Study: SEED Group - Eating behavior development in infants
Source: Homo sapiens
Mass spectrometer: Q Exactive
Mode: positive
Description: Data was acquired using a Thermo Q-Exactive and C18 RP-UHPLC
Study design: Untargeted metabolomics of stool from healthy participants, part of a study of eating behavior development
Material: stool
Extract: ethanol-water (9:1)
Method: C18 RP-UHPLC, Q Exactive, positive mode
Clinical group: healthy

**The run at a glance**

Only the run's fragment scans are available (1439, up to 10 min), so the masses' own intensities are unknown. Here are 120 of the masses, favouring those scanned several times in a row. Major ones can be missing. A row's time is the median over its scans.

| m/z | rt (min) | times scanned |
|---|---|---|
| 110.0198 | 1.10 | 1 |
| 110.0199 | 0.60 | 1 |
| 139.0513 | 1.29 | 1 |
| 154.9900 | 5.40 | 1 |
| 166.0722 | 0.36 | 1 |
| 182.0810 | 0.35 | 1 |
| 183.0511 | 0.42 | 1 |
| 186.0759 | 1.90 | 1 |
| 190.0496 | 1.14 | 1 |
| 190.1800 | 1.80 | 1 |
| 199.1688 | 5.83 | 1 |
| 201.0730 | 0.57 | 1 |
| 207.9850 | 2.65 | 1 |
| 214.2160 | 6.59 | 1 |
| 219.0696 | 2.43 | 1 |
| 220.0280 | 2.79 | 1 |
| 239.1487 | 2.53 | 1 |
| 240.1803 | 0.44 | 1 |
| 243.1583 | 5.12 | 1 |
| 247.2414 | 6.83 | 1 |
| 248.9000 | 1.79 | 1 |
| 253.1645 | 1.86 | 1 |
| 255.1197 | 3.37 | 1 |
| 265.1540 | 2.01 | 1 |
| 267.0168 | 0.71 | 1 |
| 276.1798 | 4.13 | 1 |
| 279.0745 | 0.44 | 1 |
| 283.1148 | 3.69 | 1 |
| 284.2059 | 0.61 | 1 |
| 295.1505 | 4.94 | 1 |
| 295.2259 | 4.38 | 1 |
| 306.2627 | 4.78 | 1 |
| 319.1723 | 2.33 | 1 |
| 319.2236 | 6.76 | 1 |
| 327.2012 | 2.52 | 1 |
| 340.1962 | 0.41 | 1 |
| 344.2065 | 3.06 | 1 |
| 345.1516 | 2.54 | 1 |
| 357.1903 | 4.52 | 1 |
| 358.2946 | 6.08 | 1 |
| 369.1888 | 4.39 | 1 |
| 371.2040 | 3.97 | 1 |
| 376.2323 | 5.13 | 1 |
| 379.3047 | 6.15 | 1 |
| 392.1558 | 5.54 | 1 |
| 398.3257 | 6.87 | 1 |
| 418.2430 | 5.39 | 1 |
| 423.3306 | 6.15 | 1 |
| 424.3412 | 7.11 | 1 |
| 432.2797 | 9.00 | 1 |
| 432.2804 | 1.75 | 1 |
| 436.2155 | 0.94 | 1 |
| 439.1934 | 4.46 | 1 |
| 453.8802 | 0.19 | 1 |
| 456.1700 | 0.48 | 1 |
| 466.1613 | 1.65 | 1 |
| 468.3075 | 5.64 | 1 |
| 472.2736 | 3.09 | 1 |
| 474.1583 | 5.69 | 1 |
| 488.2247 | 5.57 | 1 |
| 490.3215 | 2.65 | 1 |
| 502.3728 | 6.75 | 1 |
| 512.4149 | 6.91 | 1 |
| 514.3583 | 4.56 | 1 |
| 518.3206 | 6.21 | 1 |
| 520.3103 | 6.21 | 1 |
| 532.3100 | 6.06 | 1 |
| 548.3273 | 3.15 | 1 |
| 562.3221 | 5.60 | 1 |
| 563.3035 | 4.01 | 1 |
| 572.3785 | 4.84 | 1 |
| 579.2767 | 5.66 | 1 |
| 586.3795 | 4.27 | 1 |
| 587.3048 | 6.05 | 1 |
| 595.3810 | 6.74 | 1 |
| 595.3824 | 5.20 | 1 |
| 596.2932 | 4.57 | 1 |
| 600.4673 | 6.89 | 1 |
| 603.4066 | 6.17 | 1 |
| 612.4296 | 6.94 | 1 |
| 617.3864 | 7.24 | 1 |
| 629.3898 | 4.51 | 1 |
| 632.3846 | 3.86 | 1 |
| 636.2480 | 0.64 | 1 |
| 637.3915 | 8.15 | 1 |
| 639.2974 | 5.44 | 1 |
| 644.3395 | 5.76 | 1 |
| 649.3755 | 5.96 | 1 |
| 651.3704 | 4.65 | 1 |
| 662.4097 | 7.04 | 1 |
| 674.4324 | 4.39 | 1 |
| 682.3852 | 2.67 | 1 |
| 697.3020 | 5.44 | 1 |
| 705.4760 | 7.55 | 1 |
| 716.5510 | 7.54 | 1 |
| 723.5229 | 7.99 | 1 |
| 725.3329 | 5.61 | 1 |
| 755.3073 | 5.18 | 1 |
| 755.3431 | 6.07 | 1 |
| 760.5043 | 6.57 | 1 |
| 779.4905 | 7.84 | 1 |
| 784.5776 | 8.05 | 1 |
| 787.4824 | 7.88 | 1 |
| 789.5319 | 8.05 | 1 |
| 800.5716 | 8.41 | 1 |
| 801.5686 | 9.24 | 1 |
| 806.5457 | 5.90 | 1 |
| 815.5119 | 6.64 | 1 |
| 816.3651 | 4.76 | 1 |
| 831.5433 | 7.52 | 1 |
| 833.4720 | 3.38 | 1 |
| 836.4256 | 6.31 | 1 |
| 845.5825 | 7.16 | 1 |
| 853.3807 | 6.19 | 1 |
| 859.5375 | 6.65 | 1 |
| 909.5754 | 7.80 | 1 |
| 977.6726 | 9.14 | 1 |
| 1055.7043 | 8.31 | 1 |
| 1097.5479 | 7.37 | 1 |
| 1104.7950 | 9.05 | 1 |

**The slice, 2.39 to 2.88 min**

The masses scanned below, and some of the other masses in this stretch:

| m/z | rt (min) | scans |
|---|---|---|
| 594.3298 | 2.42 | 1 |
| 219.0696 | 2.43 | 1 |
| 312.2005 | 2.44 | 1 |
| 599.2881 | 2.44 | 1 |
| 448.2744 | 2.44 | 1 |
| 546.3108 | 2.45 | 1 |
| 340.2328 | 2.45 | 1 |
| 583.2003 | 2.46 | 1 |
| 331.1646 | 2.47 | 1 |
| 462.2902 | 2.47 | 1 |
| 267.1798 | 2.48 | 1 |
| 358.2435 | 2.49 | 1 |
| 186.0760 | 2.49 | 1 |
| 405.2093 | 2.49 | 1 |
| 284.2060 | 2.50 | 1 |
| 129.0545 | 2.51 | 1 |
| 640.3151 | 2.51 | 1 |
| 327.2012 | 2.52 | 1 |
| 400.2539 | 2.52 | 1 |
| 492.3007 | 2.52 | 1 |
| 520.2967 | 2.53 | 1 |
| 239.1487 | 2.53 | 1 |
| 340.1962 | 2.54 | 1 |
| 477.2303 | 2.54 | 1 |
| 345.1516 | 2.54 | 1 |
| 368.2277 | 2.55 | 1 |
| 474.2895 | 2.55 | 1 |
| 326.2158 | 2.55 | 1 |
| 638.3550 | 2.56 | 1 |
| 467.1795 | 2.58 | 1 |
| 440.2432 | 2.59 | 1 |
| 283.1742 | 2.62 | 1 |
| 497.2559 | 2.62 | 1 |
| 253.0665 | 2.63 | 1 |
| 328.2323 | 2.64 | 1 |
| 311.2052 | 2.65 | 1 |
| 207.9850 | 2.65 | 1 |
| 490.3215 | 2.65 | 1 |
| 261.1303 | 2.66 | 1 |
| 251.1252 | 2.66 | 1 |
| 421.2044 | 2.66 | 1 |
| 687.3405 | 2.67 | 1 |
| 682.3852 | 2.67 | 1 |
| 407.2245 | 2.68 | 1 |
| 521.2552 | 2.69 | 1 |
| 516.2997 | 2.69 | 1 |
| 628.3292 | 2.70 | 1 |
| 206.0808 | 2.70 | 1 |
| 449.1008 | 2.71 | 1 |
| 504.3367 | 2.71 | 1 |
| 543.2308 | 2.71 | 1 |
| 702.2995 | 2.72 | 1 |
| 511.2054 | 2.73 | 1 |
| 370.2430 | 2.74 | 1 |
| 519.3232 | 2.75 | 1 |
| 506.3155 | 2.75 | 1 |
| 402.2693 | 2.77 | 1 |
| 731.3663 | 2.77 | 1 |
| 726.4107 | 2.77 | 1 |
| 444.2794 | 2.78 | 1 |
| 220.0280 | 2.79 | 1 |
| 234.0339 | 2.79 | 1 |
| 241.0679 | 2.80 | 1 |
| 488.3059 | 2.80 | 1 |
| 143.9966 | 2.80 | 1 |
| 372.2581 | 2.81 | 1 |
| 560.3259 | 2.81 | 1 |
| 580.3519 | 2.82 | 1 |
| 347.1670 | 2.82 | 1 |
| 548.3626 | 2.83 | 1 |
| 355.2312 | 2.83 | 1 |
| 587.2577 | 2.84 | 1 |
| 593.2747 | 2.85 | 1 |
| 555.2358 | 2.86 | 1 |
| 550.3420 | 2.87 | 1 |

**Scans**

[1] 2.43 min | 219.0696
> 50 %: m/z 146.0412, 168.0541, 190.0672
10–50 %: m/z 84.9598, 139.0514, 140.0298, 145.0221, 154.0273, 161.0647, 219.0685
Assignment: No confident formula. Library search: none.

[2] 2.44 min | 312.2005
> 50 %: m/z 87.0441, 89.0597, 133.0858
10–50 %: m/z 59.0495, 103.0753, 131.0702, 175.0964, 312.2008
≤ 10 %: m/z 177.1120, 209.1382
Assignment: Likely formula C13H26O7 ([M+NH4]+, ion C13H30NO7+).
Peak assignments: 312.2008 C13H30NO7+ precursor; 209.1382 C9H21O5+; 177.1120 C8H17O4+; 131.0702 C6H11O3+; 103.0753 C5H11O2+; 89.0597 C4H9O2+; 87.0441 C4H7O2+; 59.0495 C3H7O+
Structure candidates for C13H26O7 [M+NH4]+, most likely first: COCCOCCOCCOCCOCCC(=O)OC: 0.29; OCCOCCOCCOCCOCCOCC1CO1: 0.04; COCCOCCOCCOCCOCCOCC=O: 0.04; none of these: 0.63

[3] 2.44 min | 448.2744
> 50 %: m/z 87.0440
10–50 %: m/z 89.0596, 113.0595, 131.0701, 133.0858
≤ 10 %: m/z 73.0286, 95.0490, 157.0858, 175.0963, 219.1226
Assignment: Best ion formula, uncertain: C18H42NO11+.
Peak assignments: 219.1226 C10H19O5+; 175.0963 C8H15O4+; 131.0701 C6H11O3+; 113.0595 C6H9O2+; 95.0490 C6H7O+; 89.0596 C4H9O2+; 87.0440 C4H7O2+; 73.0286 C3H5O2+

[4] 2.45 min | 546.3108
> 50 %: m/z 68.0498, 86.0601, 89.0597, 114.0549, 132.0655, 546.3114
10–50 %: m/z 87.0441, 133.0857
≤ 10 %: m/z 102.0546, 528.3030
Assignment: Formula candidates: C23H48NO13+ 0.83. The first would be C23H47NO13 as [M+H]+. If C23H48NO13+: peaks explained: 528.3030 C23H46NO12+, 132.0655 C5H10NO3+, 114.0549 C5H8NO2+, 102.0546 C4H8NO2+, 89.0597 C4H9O2+, 87.0441 C4H7O2+, 86.0601 C4H8NO+, 68.0498 C4H6N+. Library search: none.

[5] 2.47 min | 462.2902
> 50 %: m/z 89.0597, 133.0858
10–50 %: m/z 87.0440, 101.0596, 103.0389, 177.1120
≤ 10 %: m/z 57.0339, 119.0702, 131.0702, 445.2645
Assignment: Likely formula C19H40O11 ([M+NH4]+, ion C19H44NO11+).
Peak assignments: 445.2645 C19H41O11+ loss of NH3; 177.1120 C8H17O4+; 131.0702 C6H11O3+; 119.0702 C5H11O3+; 103.0389 C4H7O3+; 101.0596 C5H9O2+; 89.0597 C4H9O2+; 87.0440 C4H7O2+; 57.0339 C3H5O+
Structure candidates for C19H40O11 [M+NH4]+, most likely first: OCCOCCOCCOCCOCCOCCOCCOCCOCC(O)CO (in silico): 0.08; OCCOCCOCCOCCOCCOCCOCCOCCOCCOCO: 0.03; none of these: 0.89

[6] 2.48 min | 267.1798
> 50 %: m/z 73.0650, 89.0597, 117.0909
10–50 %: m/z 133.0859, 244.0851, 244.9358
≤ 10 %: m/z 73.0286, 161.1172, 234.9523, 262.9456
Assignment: [M+H]+ of C12H26O6; best candidate, uncertain: 3,6,9,12,15-Pentaoxaheptadecan-1-ol, CCOCCOCCOCCOCCOCCO. Class: Organooxygen compounds.
Peak assignments: 161.1172 C8H17O3+; 117.0909 C6H13O2+; 89.0597 C4H9O2+; 73.0650 C4H9O+; 73.0286 C3H5O2+
Structure candidates for C12H26O6 [M+H]+, most likely first: 3,6,9,12,15-Pentaoxaheptadecan-1-ol, CCOCCOCCOCCOCCOCCO: 0.64; none of these: 0.36

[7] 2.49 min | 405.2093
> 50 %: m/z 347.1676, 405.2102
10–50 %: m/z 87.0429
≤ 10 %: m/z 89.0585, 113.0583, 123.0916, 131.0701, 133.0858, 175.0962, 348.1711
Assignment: Likely formula C17H34O9 ([M+Na]+, ion C17H34NaO9+). This ion alone may not settle the call.
Peak assignments: 405.2102 C17H34NaO9+ precursor; 347.1676 C14H28NaO8+ loss of C3H6O

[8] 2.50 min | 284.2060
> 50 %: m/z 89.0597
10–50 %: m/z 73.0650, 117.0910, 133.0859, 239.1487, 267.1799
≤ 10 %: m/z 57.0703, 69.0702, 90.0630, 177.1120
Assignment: Comes out with scan 6, and the two masses fit one molecule, C12H26O6, as [M+H]+ there and [M+NH4]+ here. [M+NH4]+ of C12H26O6; best candidate, uncertain: 3,6,9,12,15-Pentaoxaheptadecan-1-ol, CCOCCOCCOCCOCCOCCO. Class: Organooxygen compounds.
Peak assignments: 267.1799 C12H27O6+ loss of NH3; 239.1487 C10H23O6+ loss of C2H7N; 117.0910 C6H13O2+; 89.0597 C4H9O2+; 73.0650 C4H9O+; 69.0702 C5H9+; 57.0703 C4H9+
Structure candidates for C12H26O6 [M+NH4]+, most likely first: 3,6,9,12,15-Pentaoxaheptadecan-1-ol, CCOCCOCCOCCOCCOCCO: 0.59; none of these: 0.41

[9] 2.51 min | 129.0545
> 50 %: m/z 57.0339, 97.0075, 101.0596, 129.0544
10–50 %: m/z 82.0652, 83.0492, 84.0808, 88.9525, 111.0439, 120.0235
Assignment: Mass differences fit H2O to 111.0439, CO to 101.0596, CH2O2 to 83.0492. By mass alone: 111.0439 C6H7O2+, 101.0596 C5H9O2+, 83.0492 C5H7O+, 57.0339 C3H5O+. No confident formula. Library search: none.

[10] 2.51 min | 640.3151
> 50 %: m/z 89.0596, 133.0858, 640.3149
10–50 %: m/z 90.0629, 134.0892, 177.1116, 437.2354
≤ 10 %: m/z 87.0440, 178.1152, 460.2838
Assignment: Likely formula C26H51NO15 ([M+Na]+, ion C26H51NNaO15+). This ion alone may not settle the call.
Peak assignments: 640.3149 C26H51NNaO15+ precursor; 437.2354 C18H38NaO10+; 177.1116 C8H17O4+; 89.0596 C4H9O2+; 87.0440 C4H7O2+

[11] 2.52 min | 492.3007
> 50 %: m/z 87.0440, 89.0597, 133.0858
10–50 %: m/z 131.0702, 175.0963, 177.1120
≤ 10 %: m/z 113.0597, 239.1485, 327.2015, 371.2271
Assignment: Best ion formula, uncertain: C20H46NO12+. Class: Organooxygen compounds.
Peak assignments: 371.2271 C16H35O9+; 327.2015 C14H31O8+; 239.1485 C10H23O6+; 177.1120 C8H17O4+; 175.0963 C8H15O4+; 131.0702 C6H11O3+; 113.0597 C6H9O2+; 89.0597 C4H9O2+; 87.0440 C4H7O2+

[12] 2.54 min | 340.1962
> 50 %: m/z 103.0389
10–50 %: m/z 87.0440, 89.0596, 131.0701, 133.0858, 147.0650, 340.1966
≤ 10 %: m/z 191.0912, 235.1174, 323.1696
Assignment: [M+NH4]+ of C14H26O8; best candidate, uncertain: 1,4,7,10,13,16,19-heptaoxacyclohenicosan-2-one, O=C1COCCOCCOCCOCCOCCOCCO1.
Peak assignments: 340.1966 C14H30NO8+ precursor; 323.1696 C14H27O8+ loss of NH3; 235.1174 C10H19O6+; 191.0912 C8H15O5+; 147.0650 C6H11O4+; 131.0701 C6H11O3+; 103.0389 C4H7O3+; 89.0596 C4H9O2+; 87.0440 C4H7O2+
Structure candidates for C14H26O8 [M+NH4]+, most likely first: 1,4,7,10,13,16,19-heptaoxacyclohenicosan-2-one, O=C1COCCOCCOCCOCCOCCOCCO1: 0.64; none of these: 0.36

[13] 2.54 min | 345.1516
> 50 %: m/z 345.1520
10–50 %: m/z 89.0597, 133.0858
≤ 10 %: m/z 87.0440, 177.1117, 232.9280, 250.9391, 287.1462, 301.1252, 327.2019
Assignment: Comes out with scan 12, and together they fit one molecule, C14H26O8, as [M+NH4]+ there and [M+Na]+ here. That would make the ion C14H26NaO8+.
Peak assignments: 345.1520 C14H26NaO8+ precursor; 301.1252 C12H22NaO7+ loss of C2H4O; 287.1462 C12H24NaO6+ loss of C2H2O2; 177.1117 C8H17O4+; 89.0597 C4H9O2+; 87.0440 C4H7O2+

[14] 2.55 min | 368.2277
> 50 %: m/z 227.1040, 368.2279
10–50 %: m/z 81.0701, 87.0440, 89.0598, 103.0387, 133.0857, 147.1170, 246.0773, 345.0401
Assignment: Best ion formula, uncertain: C17H30N5O4+. This scan alone may not settle the call.
Peak assignments: 368.2279 C17H30N5O4+ precursor; 147.1170 C11H15+; 103.0387 C4H7O3+; 87.0440 C4H7O2+; 81.0701 C6H9+
Structure candidates for C17H29N5O4 [M+H]+, most likely first: CCC(C)C(NC(=O)C(N)Cc1cnc[nH]1)C(=O)NC(C(=O)O)C(C)C: 0.07; CC(C)CC(N)C(=O)NC(Cc1cnc[nH]1)C(=O)NC(C(=O)O)C(C)C: 0.05; none of these: 0.88

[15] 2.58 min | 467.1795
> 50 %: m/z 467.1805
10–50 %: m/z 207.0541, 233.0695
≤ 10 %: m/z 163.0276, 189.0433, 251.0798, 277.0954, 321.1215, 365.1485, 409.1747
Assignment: Mass differences fit C6H10O4 to 321.1215. Formula candidates: C21H33NaO8P+ 0.10. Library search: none.

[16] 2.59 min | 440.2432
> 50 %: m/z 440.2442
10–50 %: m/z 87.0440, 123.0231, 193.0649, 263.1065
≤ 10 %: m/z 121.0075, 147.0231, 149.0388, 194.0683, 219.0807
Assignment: By mass alone: 87.0440 C4H7O2+. No confident formula. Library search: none.

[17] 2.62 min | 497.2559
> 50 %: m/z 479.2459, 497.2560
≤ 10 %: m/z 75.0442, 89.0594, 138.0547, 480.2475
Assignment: Tentatively OCCOCCOCCOCCOCCOOCCOCCOCCOCCOCCO or a related isomer (C20H42O12, [M+Na]+). Class: Organooxygen compounds. This ion alone may not settle the call.
Peak assignments: 497.2560 C20H42NaO12+ precursor; 479.2459 C20H40NaO11+ loss of H2O

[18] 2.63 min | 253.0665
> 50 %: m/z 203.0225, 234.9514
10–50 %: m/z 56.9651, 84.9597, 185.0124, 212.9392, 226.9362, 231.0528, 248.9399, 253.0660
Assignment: No confident formula. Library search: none.

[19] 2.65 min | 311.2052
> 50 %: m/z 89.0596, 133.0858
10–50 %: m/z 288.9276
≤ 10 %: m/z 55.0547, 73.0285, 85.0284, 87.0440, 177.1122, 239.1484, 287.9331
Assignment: Best ion formula, uncertain: C14H31O7+. This ion alone may not settle the call.
Peak assignments: 239.1484 C10H23O6+ loss of C4H8O; 177.1122 C8H17O4+; 89.0596 C4H9O2+; 87.0440 C4H7O2+; 85.0284 C4H5O2+; 73.0285 C3H5O2+; 55.0547 C4H7+

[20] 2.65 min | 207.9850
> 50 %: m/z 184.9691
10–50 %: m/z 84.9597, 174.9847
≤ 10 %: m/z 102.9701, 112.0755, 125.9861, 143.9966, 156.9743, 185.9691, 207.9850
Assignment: Reads as inorganic or metal-containing ion.

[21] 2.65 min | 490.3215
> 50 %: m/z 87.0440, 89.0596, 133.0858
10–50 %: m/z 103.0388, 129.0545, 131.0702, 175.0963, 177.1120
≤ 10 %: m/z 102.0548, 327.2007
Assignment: [M+NH4]+ of C21H44O11; best candidate, uncertain: COCCOCCOCCOCCOCCOCCOCCOCCOCCOCCO. Class: Organooxygen compounds.
Peak assignments: 327.2007 C14H31O8+; 177.1120 C8H17O4+; 175.0963 C8H15O4+; 131.0702 C6H11O3+; 129.0545 C6H9O3+; 103.0388 C4H7O3+; 89.0596 C4H9O2+; 87.0440 C4H7O2+
Structure candidates for C21H44O11 [M+NH4]+, most likely first: COCCOCCOCCOCCOCCOCCOCCOCCOCCOCCO: 0.52; none of these: 0.48

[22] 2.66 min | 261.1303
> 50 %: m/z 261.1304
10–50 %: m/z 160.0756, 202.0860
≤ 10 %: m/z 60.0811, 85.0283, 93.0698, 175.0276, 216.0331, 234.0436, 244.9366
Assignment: The ion is C10H22NaO6+. This ion alone may not settle the call.

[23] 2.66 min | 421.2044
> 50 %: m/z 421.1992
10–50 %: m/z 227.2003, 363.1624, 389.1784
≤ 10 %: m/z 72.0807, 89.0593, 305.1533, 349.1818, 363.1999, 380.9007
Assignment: Mass differences fit CH4O to 389.1784. By mass alone: 89.0593 C4H9O2+, 72.0807 C4H10N+. Often a marker: 89.0593 (polyethylene glycol unit); isomers are possible. No confident formula. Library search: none.

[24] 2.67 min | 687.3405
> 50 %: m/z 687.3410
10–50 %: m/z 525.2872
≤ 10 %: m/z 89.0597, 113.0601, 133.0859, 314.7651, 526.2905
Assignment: Likely formula C28H56O17 ([M+Na]+, ion C28H56NaO17+).
Peak assignments: 687.3410 C28H56NaO17+ precursor; 525.2872 C22H46NaO12+; 89.0597 C4H9O2+
Structure candidates for C28H56O17 [M+Na]+, most likely first: OCCOCCOCCOCCOCCOCCOCCOCCOCCOCCOCCOC1OC(CO)C(O)C(O)C1O (in silico): 0.18; none of these: 0.82

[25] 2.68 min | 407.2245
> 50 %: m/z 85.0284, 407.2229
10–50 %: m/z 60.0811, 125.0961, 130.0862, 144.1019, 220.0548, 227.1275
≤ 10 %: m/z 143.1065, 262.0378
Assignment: By mass alone: 144.1019 C7H14NO2+, 143.1065 C8H15O2+, 130.0862 C6H12NO2+, 125.0961 C8H13O+, 85.0284 C4H5O2+, 60.0811 C3H10N+. Often a marker: 85.0284 (the acylcarnitine marker); isomers are possible. No confident formula. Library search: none.

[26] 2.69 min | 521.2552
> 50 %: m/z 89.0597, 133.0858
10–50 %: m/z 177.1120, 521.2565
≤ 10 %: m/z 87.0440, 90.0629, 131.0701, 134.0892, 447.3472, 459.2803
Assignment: Likely formula C22H42O12 ([M+Na]+, ion C22H42NaO12+). This ion alone may not settle the call.
Peak assignments: 521.2565 C22H42NaO12+ precursor; 177.1120 C8H17O4+; 89.0597 C4H9O2+; 87.0440 C4H7O2+

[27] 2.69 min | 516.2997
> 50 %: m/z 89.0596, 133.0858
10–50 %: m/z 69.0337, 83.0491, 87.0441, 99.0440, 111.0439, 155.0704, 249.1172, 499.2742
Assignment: Comes out with scan 26, and the two masses fit one molecule, C22H42O12, as [M+Na]+ there and [M+NH4]+ here. That would make the ion C22H46NO12+.
Peak assignments: 499.2742 C22H43O12+ loss of NH3; 155.0704 C8H11O3+; 111.0439 C6H7O2+; 99.0440 C5H7O2+; 89.0596 C4H9O2+; 87.0441 C4H7O2+; 83.0491 C5H7O+; 69.0337 C4H5O+
Structure candidates for C22H42O12 [M+NH4]+, most likely first: OCCOCCOCCOCCOC1COC2C(OCCOCCOCCOCCO)COC12: 0.28; O=C(CCCCC(=O)OCCOCCOCCOCCO)OCCOCCOCCOCCO: 0.06; OCCOCCOCCOCCOCCOC1COC2C(OCCOCCOCCO)COC12 (in silico): 0.03; none of these: 0.63

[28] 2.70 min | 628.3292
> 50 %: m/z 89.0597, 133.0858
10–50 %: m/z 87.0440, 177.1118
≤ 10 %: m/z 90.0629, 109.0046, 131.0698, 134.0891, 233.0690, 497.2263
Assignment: By mass alone: 89.0597 C4H9O2+, 87.0440 C4H7O2+. Often a marker: 89.0597 (polyethylene glycol unit); isomers are possible. No confident formula. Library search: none.

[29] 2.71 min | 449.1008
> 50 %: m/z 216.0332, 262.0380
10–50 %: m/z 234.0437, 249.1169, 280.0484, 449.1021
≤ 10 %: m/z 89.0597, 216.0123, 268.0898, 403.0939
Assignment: Formula candidates: C20H21N2O8S+ 0.86. The first would be C20H20N2O8S as [M+H]+. If C20H21N2O8S+: peaks explained: 403.0939 C19H19N2O6S+, 280.0484 C9H14NO7S+, 262.0380 C9H12NO6S+, 234.0437 C8H12NO5S+, 216.0332 C8H10NO4S+, 89.0597 C4H9O2+. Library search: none.

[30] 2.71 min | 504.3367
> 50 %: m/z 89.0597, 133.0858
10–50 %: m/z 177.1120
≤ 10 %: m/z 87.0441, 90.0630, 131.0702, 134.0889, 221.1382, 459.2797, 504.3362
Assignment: [M+NH4]+ of C22H46O11; best candidate, uncertain: CCOCCOCCOCCOCCOCCOCCOCCOCCOCCOCCO. Class: Organooxygen compounds.
Peak assignments: 504.3362 C22H50NO11+ precursor; 459.2797 C20H43O11+ loss of C2H7N; 177.1120 C8H17O4+; 89.0597 C4H9O2+; 87.0441 C4H7O2+
Structure candidates for C22H46O11 [M+NH4]+, most likely first: CCOCCOCCOCCOCCOCCOCCOCCOCCOCCOCCO: 0.64; OCCOCCOCCOCCOCCCCOCCOCCOCCOCCOCCO: 0.03; none of these: 0.33

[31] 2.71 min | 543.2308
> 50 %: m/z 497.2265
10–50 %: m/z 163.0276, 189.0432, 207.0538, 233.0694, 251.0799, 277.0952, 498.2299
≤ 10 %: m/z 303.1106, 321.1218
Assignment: Best ion formula, uncertain: C26H36N2NaO9+. This ion alone may not settle the call.
Peak assignments: 497.2265 C25H34N2NaO7+ loss of CH2O2; 321.1218 C17H18N2NaO3+; 303.1106 C17H16N2NaO2+; 277.0952 C15H14N2NaO2+; 251.0799 C13H12N2NaO2+; 233.0694 C13H10N2NaO+

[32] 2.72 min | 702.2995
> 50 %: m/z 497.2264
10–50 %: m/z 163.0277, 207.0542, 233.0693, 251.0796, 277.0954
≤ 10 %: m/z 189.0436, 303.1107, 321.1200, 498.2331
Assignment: Formula candidates: C29H54NO14P2+ 0.11. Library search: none.

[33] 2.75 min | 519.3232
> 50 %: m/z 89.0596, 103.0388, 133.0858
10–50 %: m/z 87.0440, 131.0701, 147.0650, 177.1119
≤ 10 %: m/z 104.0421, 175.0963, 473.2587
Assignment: By mass alone: 131.0701 C6H11O3+, 103.0388 C4H7O3+, 89.0596 C4H9O2+, 87.0440 C4H7O2+. Often a marker: 89.0596 (polyethylene glycol unit); isomers are possible. No confident formula. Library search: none.

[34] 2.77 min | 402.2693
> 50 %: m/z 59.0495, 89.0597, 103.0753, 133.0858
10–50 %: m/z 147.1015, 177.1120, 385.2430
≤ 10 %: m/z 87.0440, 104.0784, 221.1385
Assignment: Likely COCCOCCOCCOCCOCCOCCOCCOCCO (C17H36O9, [M+NH4]+). Class: Organooxygen compounds.
Peak assignments: 385.2430 C17H37O9+ loss of NH3; 177.1120 C8H17O4+; 147.1015 C7H15O3+ from *CCOCCOCCOC; 103.0753 C5H11O2+ from *CCOCCOC; 89.0597 C4H9O2+; 87.0440 C4H7O2+; 59.0495 C3H7O+
Structure candidates for C17H36O9 [M+NH4]+, most likely first: COCCOCCOCCOCCOCCOCCOCCOCCO: 0.76; none of these: 0.24

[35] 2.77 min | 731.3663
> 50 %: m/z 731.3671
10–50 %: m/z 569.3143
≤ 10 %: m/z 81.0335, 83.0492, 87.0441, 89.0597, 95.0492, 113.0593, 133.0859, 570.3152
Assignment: Likely formula C30H60O18 ([M+Na]+, ion C30H60NaO18+).
Peak assignments: 731.3671 C30H60NaO18+ precursor; 569.3143 C24H50NaO13+; 113.0593 C6H9O2+; 89.0597 C4H9O2+; 87.0441 C4H7O2+; 83.0492 C5H7O+; 81.0335 C5H5O+
Structure candidates for C30H60O18 [M+Na]+, most likely first: OCCOCCOCCOCCOCCOCCOCCOCCOCCOCCOCCOCCOC1OC(CO)C(O)C(O)C1O (in silico): 0.16; none of these: 0.84

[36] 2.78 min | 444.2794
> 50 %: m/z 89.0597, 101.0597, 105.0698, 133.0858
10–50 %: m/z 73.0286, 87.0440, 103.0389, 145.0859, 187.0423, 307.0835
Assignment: Likely formula C19H38O10 ([M+NH4]+, ion C19H42NO10+).
Peak assignments: 145.0859 C7H13O3+; 105.0698 C8H9+; 103.0389 C4H7O3+; 101.0597 C5H9O2+; 89.0597 C4H9O2+; 87.0440 C4H7O2+; 73.0286 C3H5O2+
Structure candidates for C19H38O10 [M+NH4]+, most likely first: CCOC(=O)CCOCCOCCOCCOCCOCCOCCOCCO: 0.43; OCCOCCOCCOCCOCCOCCOCCOCCOCC1CO1: 0.05; none of these: 0.52

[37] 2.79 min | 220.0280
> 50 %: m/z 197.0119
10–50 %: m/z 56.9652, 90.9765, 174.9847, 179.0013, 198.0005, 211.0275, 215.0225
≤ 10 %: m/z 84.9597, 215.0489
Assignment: Reads as metal adduct ion.

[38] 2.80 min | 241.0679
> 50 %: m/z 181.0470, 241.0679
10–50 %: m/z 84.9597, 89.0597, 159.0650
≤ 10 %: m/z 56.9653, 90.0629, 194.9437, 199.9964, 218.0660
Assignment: [M+Na]+ of C9H14O6; best candidate, uncertain: triacetin, CC(=O)OCC(COC(C)=O)OC(C)=O.
Peak assignments: 241.0679 C9H14NaO6+ precursor; 181.0470 C7H10NaO4+ loss of C2H4O2; 159.0650 C7H11O4+ loss of C2H3NaO2; 89.0597 C4H9O2+
Structure candidates for C9H14O6 [M+Na]+, most likely first: triacetin, CC(=O)OCC(COC(C)=O)OC(C)=O: 0.56; dimethyl 3-acetyloxypentanedioate, COC(=O)CC(CC(=O)OC)OC(C)=O: 0.09; none of these: 0.35

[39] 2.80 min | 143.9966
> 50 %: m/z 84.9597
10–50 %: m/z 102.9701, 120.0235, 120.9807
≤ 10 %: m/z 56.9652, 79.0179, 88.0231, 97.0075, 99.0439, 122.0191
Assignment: Reads as inorganic or metal-containing ion. This scan alone may not settle the call.

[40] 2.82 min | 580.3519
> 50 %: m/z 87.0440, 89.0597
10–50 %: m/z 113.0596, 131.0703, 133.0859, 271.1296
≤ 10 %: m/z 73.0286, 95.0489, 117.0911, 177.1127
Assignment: Best ion formula, uncertain: C24H54NO14+. Class: Organooxygen compounds.
Peak assignments: 177.1127 C8H17O4+; 131.0703 C6H11O3+; 117.0911 C6H13O2+; 113.0596 C6H9O2+; 95.0489 C6H7O+; 89.0597 C4H9O2+; 87.0440 C4H7O2+; 73.0286 C3H5O2+
Structure candidates for C24H50O14 [M+NH4]+, most likely first: OCCOCCOCCOCCOCCOCCOCCOCCOCCOCCOCCOCCOO: 0.20; OCCOCCOCCOCCOCCOCCOOCCOCCOCCOCCOCCOCCO: 0.04; none of these: 0.76

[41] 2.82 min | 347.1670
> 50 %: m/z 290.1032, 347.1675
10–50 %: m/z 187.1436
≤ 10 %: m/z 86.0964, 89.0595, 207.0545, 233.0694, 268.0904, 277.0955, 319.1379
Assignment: By mass alone: 89.0595 C4H9O2+, 86.0964 C5H12N+. No confident formula. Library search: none.

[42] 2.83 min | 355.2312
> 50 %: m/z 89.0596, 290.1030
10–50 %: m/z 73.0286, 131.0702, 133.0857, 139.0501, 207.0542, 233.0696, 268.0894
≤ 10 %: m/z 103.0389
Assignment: Best ion formula, uncertain: C16H35O8+. The call may need more than this one scan.

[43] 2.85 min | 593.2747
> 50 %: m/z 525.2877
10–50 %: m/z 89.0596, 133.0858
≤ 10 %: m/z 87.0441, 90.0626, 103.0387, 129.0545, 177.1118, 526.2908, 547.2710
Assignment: By mass alone: 89.0596 C4H9O2+, 87.0441 C4H7O2+. Often a marker: 89.0596 (polyethylene glycol unit); isomers are possible. Formula candidates: C31H45O9S+ 0.13; C29H46NaO9S+ 0.09. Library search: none.

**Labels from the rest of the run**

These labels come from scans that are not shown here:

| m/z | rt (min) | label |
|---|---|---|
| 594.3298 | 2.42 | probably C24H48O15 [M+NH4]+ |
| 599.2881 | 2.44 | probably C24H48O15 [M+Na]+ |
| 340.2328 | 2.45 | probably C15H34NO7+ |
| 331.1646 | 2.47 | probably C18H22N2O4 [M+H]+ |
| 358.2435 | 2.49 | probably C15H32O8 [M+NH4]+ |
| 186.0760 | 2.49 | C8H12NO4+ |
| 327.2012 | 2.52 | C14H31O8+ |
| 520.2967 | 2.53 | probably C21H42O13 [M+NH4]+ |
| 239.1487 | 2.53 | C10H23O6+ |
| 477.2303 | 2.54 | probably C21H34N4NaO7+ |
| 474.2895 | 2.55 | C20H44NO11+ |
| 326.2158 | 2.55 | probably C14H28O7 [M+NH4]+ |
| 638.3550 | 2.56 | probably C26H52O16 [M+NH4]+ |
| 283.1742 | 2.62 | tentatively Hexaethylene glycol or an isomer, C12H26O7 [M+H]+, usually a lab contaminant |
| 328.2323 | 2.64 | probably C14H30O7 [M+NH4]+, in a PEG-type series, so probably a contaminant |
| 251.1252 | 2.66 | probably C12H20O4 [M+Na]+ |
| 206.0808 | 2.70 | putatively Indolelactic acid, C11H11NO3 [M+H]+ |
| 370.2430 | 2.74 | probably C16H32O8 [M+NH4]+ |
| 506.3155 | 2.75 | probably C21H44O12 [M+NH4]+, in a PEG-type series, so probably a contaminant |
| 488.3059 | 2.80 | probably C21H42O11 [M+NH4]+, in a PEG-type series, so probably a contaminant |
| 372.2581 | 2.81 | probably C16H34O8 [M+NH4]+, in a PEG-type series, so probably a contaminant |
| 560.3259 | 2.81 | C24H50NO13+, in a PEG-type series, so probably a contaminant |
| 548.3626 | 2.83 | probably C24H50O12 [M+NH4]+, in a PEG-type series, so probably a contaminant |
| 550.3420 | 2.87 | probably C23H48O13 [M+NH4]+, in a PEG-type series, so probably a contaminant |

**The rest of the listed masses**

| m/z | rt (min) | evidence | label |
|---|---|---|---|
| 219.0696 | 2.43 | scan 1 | unknown |
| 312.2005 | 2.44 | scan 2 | probably C13H26O7 [M+NH4]+, in a PEG-type series, so probably a contaminant |
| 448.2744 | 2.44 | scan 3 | tentatively C18H42NO11+ |
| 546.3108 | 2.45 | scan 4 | unknown |
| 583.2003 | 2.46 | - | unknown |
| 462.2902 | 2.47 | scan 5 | probably C19H40O11 [M+NH4]+, in a PEG-type series, so probably a contaminant |
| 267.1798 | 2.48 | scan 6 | tentatively 3,6,9,12,15-Pentaoxaheptadecan-1-ol, C12H26O6 [M+H]+, usually a lab contaminant |
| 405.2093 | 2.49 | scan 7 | probably C17H34O9 [M+Na]+ |
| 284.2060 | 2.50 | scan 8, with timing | probably [M+NH4]+ of the molecule that gives 267.1798 (tentatively 3,6,9,12,15-Pentaoxaheptadecan-1-ol), usually a lab contaminant |
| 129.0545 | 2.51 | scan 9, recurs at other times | unknown (perhaps background, or a peak's tail) |
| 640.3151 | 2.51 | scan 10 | probably C26H51NO15 [M+Na]+ |
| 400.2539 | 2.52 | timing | probably [M+NH4]+ of the molecule that gives 405.2093 (C17H34O9) |
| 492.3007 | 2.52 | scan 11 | tentatively C20H46NO12+ |
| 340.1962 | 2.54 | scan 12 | tentatively 1,4,7,10,13,16,19-heptaoxacyclohenicosan-2-one, C14H26O8 [M+NH4]+, usually a lab contaminant |
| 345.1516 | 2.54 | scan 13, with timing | probably [M+Na]+ of the molecule that gives 340.1962 (C14H26O8), usually a lab contaminant |
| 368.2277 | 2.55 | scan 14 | tentatively C17H30N5O4+ |
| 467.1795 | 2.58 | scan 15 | unknown |
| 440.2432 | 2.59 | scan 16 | unknown |
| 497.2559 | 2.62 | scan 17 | tentatively OCCOCCOCCOCCOCCOOCCOCCOCCOCCOCCO or an isomer, C20H42O12 [M+Na]+, usually a lab contaminant |
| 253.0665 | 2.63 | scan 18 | unknown |
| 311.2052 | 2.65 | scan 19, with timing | probably [M+H]+ of the molecule that gives 328.2323 (C14H30O7), in a PEG-type series, so probably a contaminant |
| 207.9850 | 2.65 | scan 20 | probably an inorganic or metal-containing ion |
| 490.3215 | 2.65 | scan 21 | tentatively COCCOCCOCCOCCOCCOCCOCCOCCOCCOCCO, C21H44O11 [M+NH4]+, usually a lab contaminant |
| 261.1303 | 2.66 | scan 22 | probably C10H22NaO6+ |
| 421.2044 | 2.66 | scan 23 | unknown |
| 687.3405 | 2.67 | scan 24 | probably C28H56O17 [M+Na]+ |
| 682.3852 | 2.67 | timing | probably [M+NH4]+ of the molecule that gives 687.3405 (C28H56O17) |
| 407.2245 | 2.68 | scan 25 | unknown |
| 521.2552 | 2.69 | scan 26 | probably C22H42O12 [M+Na]+ |
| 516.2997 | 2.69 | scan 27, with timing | probably [M+NH4]+ of the molecule that gives 521.2552 (C22H42O12) |
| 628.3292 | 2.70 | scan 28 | unknown |
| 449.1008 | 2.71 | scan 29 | unknown |
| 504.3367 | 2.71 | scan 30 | tentatively CCOCCOCCOCCOCCOCCOCCOCCOCCOCCOCCO, C22H46O11 [M+NH4]+, usually a lab contaminant |
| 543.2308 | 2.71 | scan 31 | tentatively C26H36N2NaO9+ |
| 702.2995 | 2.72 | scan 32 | unknown |
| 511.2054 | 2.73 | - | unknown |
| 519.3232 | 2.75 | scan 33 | unknown |
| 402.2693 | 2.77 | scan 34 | likely COCCOCCOCCOCCOCCOCCOCCOCCO, C17H36O9 [M+NH4]+, usually a lab contaminant |
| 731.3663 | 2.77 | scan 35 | probably C30H60O18 [M+Na]+ |
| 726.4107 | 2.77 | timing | probably [M+NH4]+ of the molecule that gives 731.3663 (C30H60O18) |
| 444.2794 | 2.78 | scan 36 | probably C19H38O10 [M+NH4]+, in a PEG-type series, so probably a contaminant |
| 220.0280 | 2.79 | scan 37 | probably a metal adduct ion |
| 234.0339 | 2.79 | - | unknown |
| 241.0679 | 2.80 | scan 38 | tentatively triacetin, C9H14O6 [M+Na]+ |
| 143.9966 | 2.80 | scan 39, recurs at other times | probably an inorganic or metal-containing ion (perhaps background, or a peak's tail) |
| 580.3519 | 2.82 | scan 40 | tentatively C24H54NO14+ |
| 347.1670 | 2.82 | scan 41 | unknown |
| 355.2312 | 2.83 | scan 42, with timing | probably [M+H]+ of the molecule that gives 372.2581 (C16H34O8), in a PEG-type series, so probably a contaminant |
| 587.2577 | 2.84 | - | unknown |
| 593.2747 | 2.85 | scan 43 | unknown |
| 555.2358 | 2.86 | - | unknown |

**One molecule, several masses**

- At 2.48 min, 2 masses probably come from one molecule, tentatively 3,6,9,12,15-Pentaoxaheptadecan-1-ol (C12H26O6), usually a lab contaminant: 267.1798 [M+H]+ and 284.2060 [M+NH4]+.
- At 2.49 min, 2 masses probably come from one molecule, C17H34O9: 405.2093 [M+Na]+ and 400.2539 [M+NH4]+.
- At 2.54 min, 2 masses probably come from one molecule, tentatively 1,4,7,10,13,16,19-heptaoxacyclohenicosan-2-one (C14H26O8), usually a lab contaminant: 340.1962 [M+NH4]+ and 345.1516 [M+Na]+.
- At 2.64 min, 2 masses probably come from one molecule, C14H30O7, in a PEG-type series, so probably a contaminant: 328.2323 [M+NH4]+ and 311.2052 [M+H]+.
- At 2.67 min, 2 masses probably come from one molecule, C28H56O17: 687.3405 [M+Na]+ and 682.3852 [M+NH4]+.
- At 2.69 min, 2 masses probably come from one molecule, C22H42O12: 521.2552 [M+Na]+ and 516.2997 [M+NH4]+.
- At 2.77 min, 2 masses probably come from one molecule, C30H60O18: 731.3663 [M+Na]+ and 726.4107 [M+NH4]+.
- At 2.81 min, 2 masses probably come from one molecule, C16H34O8, in a PEG-type series, so probably a contaminant: 372.2581 [M+NH4]+ and 355.2312 [M+H]+.